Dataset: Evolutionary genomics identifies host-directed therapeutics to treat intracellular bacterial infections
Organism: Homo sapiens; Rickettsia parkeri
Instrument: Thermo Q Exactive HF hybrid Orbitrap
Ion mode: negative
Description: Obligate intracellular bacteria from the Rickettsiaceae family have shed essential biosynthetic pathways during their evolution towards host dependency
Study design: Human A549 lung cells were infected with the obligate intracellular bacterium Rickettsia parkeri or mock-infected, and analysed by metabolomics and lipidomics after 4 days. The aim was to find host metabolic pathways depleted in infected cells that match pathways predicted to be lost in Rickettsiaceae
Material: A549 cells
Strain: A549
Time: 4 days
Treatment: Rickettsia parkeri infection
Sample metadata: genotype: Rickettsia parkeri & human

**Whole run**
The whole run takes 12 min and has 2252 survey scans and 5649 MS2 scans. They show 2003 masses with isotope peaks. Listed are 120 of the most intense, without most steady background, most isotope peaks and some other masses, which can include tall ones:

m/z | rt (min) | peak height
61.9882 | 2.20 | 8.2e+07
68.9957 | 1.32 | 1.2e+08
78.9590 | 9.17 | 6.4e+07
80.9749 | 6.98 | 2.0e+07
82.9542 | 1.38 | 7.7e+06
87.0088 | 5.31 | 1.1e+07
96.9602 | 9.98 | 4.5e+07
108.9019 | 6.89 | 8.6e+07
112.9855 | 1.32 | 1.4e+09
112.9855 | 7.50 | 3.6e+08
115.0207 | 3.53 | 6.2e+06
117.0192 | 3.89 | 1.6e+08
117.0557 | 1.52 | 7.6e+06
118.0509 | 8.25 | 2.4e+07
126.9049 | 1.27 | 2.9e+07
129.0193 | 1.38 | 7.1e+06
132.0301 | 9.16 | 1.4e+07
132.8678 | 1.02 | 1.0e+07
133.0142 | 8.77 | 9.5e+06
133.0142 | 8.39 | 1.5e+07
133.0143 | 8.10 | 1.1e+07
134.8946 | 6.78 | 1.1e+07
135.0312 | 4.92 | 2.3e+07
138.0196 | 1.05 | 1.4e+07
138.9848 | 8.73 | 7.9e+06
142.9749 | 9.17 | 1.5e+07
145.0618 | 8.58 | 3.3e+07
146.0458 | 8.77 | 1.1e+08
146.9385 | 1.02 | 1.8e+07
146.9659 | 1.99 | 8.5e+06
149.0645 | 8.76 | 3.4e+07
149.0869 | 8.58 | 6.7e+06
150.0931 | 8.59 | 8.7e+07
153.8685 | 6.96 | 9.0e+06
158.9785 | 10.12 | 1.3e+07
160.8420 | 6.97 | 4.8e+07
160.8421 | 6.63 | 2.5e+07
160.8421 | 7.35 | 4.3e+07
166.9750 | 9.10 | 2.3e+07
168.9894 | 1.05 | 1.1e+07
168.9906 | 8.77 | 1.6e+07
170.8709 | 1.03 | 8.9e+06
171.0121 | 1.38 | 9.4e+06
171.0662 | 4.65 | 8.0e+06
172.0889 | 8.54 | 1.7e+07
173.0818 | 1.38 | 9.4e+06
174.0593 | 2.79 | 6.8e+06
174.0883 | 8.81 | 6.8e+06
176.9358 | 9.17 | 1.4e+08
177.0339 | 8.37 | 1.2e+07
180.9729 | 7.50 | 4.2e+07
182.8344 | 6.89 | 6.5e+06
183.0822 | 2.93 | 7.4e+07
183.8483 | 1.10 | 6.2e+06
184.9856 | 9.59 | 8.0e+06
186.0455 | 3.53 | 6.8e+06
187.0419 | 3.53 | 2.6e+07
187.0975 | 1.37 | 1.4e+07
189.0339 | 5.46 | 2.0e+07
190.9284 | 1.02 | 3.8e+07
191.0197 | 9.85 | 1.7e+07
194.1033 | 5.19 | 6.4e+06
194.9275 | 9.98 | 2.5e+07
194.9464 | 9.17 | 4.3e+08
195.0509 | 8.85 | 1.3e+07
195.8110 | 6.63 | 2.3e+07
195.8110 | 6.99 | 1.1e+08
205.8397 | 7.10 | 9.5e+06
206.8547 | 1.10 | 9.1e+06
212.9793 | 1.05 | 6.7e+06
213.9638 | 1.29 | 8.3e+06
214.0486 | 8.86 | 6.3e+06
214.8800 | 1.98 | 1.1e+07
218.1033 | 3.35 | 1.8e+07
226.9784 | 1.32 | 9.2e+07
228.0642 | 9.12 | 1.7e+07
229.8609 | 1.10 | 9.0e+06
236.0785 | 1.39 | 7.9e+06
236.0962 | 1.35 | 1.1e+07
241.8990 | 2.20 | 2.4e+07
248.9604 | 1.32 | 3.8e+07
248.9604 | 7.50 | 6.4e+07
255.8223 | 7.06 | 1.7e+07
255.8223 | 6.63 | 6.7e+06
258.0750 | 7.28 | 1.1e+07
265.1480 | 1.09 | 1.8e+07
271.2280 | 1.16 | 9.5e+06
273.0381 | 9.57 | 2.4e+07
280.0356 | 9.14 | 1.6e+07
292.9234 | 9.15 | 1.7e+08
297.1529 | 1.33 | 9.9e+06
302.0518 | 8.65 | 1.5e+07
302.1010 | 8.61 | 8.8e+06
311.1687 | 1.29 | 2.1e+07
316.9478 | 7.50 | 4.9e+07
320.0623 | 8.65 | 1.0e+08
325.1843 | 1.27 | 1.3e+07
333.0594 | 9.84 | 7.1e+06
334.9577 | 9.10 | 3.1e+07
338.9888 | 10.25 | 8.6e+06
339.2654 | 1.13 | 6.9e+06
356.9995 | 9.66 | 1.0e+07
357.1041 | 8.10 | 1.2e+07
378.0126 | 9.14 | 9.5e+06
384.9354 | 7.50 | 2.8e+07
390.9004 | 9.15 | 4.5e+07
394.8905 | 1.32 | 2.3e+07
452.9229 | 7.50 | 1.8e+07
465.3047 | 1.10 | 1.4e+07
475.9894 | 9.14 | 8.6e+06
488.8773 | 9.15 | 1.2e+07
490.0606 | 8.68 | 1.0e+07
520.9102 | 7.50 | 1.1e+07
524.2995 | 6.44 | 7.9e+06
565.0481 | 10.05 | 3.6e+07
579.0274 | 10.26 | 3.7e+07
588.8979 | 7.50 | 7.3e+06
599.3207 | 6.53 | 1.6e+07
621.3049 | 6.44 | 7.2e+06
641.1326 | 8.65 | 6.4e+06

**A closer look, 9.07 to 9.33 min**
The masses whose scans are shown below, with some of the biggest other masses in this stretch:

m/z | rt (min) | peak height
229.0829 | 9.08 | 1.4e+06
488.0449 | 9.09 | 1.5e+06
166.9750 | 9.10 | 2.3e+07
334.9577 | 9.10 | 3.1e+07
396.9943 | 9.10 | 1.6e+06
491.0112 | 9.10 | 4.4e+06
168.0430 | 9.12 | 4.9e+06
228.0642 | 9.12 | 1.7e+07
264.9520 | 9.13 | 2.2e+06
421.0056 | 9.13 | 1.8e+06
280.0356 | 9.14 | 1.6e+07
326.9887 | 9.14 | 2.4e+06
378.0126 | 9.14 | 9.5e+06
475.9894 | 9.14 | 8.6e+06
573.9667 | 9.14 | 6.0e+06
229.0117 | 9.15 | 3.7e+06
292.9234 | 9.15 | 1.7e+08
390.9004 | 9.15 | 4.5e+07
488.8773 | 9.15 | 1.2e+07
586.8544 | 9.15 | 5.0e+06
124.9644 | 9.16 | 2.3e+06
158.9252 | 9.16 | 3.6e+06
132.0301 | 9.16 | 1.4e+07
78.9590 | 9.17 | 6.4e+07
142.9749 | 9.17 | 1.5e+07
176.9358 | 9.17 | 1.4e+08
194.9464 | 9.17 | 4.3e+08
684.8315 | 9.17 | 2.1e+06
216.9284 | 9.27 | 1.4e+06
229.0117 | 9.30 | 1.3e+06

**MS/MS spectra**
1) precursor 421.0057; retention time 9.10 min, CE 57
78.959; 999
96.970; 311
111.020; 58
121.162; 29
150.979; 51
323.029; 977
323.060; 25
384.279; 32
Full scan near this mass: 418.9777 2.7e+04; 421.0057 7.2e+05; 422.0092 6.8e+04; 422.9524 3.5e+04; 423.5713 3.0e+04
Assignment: Losses from the precursor: H3PO4 to 323.029. Tentative formulas, best first: C9H15N2O13P2- 0.78. The first would be C9H16N2O13P2 as [M-H]-. If C9H15N2O13P2-: fragment formulas: 323.029 C9H12N2O9P-, 111.020 C4H3N2O2-, 96.970 H2O4P-, 78.959 O3P-.

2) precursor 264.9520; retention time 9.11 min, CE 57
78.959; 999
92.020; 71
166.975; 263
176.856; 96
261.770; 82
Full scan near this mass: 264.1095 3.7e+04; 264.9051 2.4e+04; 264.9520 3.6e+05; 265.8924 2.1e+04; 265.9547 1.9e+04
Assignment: C3H7O10P2-; most likely C3H8O10P2 as [M-H]-. No structure assigned. Confidence 0.86.
Ranked candidates for C3H8O10P2 [M-H]-:
1,3-Bisphosphoglyceric acid, O=C(OP(=O)(O)O)C(O)COP(=O)(O)O: 0.18
2,3-Bisphosphoglyceric acid, O=C(O)C(COP(=O)(O)O)OP(=O)(O)O: 0.07
none of these: 0.75
Fragment ions:
m/z 166.975 C3H4O6P- (H3PO4 lost)
m/z 78.959 O3P-

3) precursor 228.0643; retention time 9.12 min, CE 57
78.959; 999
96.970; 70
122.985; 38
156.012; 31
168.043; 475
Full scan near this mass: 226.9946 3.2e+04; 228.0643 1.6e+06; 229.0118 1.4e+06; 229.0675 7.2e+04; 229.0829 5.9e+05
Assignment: Ion formula C6H15NO6P-; adduct and structure open. Confidence 1.00.
Fragment ions:
m/z 168.043 C4H11NO4P- (C2H4O2 lost)
m/z 96.970 H2O4P-
m/z 78.959 O3P-

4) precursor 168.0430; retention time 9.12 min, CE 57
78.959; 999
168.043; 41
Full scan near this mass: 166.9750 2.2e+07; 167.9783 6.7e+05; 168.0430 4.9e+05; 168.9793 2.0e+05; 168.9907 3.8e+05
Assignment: Elutes with scan 3, whose fragments include this mass, so it may be a piece broken off in the ion source. Going by this scan only: Tentative composition C4H11NO4P-. Another ion of the same compound would help confirm this. Confidence 0.89. The spectrum may be mixed.
Fragment ions:
m/z 168.043 C4H11NO4P- (precursor)
m/z 78.959 O3P- (C4H11NO lost)

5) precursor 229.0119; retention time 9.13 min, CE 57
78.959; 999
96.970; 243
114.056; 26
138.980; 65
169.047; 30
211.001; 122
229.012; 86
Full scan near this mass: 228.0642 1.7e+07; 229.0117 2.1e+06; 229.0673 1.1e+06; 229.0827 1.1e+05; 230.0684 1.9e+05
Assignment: Ion formula C5H10O8P-; adduct and structure open. Confidence 1.00.
Fragment ions:
m/z 229.012 C5H10O8P- (precursor)
m/z 211.001 C5H8O7P- (H2O lost)
m/z 138.980 C2H4O5P- (C3H6O3 lost)
m/z 96.970 H2O4P-
m/z 78.959 O3P-

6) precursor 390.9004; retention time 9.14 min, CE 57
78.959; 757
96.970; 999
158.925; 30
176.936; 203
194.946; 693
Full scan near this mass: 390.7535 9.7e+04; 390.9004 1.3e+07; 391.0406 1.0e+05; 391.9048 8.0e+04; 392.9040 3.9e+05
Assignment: Likely inorganic or metal-containing ion. Confidence 0.80.

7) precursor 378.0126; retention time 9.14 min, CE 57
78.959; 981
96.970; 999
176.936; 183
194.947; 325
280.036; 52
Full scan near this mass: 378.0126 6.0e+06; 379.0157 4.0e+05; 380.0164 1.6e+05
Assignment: Likely inorganic or metal-containing ion. Confidence 0.80.

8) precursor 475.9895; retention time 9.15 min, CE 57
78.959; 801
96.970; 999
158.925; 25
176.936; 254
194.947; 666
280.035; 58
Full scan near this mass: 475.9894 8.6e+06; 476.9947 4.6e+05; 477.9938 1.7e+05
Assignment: Likely inorganic or metal-containing ion. Confidence 0.80.

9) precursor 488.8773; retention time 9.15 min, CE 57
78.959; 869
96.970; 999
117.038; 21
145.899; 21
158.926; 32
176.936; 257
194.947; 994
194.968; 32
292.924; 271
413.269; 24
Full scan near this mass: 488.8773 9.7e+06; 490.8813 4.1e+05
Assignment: Likely inorganic or metal-containing ion. Confidence 0.80.

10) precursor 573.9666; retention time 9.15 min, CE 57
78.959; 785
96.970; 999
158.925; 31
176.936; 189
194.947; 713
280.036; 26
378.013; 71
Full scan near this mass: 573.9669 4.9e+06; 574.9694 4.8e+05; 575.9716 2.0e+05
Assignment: Likely inorganic or metal-containing ion. Confidence 0.80.

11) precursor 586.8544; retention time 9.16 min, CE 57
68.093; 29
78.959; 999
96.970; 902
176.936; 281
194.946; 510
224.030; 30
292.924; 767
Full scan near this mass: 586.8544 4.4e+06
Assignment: Likely inorganic or metal-containing ion. Confidence 0.80.

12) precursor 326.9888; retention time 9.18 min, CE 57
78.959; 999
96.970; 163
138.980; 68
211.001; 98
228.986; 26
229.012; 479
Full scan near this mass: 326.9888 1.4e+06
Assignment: C5H13O12P2-; most likely C5H14O12P2 as [M-H]-. No structure assigned. Confidence 0.95.
Ranked candidates for C5H14O12P2 [M-H]-:
O=P(O)(O)OCC(O)C(O)C(O)(O)COP(=O)(O)O: 0.06
O=P(O)(O)OCC(O)C(O)C(O)C(O)OP(=O)(O)O (in silico): 0.05
none of these: 0.89
Fragment ions:
m/z 229.012 C5H10O8P- (H3PO4 lost)
m/z 138.980 C2H4O5P-
m/z 96.970 H2O4P-
m/z 78.959 O3P-

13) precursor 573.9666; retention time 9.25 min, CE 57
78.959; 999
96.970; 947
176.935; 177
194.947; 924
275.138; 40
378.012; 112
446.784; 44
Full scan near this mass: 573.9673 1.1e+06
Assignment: Likely inorganic or metal-containing ion. Confidence 0.80.

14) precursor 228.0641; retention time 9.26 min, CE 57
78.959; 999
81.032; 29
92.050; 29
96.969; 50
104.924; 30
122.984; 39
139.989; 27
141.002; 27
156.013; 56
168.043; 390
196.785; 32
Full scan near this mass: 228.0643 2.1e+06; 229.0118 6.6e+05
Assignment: Likely Phosphocholine, C[N+](C)(C)CCOP(=O)([O-])O (C5H14NO4P, [M+HCOO]-). Confidence 0.87.
Ranked candidates:
Phosphocholine, C[N+](C)(C)CCOP(=O)([O-])O as [M+HCOO]-: 0.87
Demanyl phosphate, CN(C)CCOP(=O)(O)O as [M+CH3COO]-: 0.03
none of these: 0.10
Fragment ions:
m/z 168.043 C4H11NO4P- (*[N+](C)(C)CCOP(=O)([O-])O)
m/z 96.969 H2O4P- dihydrogen phosphate
m/z 78.959 O3P- metaphosphate

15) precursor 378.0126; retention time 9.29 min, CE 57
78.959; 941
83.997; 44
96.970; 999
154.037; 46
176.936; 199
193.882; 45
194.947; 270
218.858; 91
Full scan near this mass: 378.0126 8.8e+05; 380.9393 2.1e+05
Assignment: Likely inorganic or metal-containing ion. Confidence 0.80.

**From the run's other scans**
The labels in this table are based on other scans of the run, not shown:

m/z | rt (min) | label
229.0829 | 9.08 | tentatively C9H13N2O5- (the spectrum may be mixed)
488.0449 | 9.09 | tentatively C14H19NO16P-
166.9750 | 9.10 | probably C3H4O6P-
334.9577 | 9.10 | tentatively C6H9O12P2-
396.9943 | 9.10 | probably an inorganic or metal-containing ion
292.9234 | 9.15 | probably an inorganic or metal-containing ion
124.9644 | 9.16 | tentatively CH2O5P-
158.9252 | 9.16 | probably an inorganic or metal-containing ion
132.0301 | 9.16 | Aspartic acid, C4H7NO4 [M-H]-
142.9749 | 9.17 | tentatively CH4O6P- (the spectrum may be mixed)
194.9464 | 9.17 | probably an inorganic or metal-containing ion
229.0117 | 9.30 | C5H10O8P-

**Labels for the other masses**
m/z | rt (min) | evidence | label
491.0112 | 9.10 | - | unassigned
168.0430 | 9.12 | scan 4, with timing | C4H11NO4P-, probably an in-source fragment of the molecule that gives 228.0642 (likely Phosphocholine)
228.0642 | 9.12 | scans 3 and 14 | likely Phosphocholine, C5H14NO4P [M+HCOO]-
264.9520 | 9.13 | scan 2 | probably C3H8O10P2 [M-H]-
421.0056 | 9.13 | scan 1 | unassigned
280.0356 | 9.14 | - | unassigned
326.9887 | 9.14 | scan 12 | probably C5H14O12P2 [M-H]-
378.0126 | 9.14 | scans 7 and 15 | probably an inorganic or metal-containing ion
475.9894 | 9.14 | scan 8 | probably an inorganic or metal-containing ion
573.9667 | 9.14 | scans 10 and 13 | probably an inorganic or metal-containing ion
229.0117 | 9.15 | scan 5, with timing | C5H10O8P-, probably an in-source fragment of the molecule that gives 326.9887 (C5H14O12P2)
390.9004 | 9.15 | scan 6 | probably an inorganic or metal-containing ion
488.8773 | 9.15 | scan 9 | probably an inorganic or metal-containing ion
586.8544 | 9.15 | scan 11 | probably an inorganic or metal-containing ion
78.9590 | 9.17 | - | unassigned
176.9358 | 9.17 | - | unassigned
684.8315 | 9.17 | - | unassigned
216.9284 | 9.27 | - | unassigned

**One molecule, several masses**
- At 9.12 min, 2 masses probably come from one molecule, likely Phosphocholine (C5H14NO4P): 228.0642 [M+HCOO]- and 168.0430 fragment.
- At 9.14 min, 2 masses probably come from one molecule, C5H14O12P2: 326.9887 [M-H]- and 229.0117 fragment.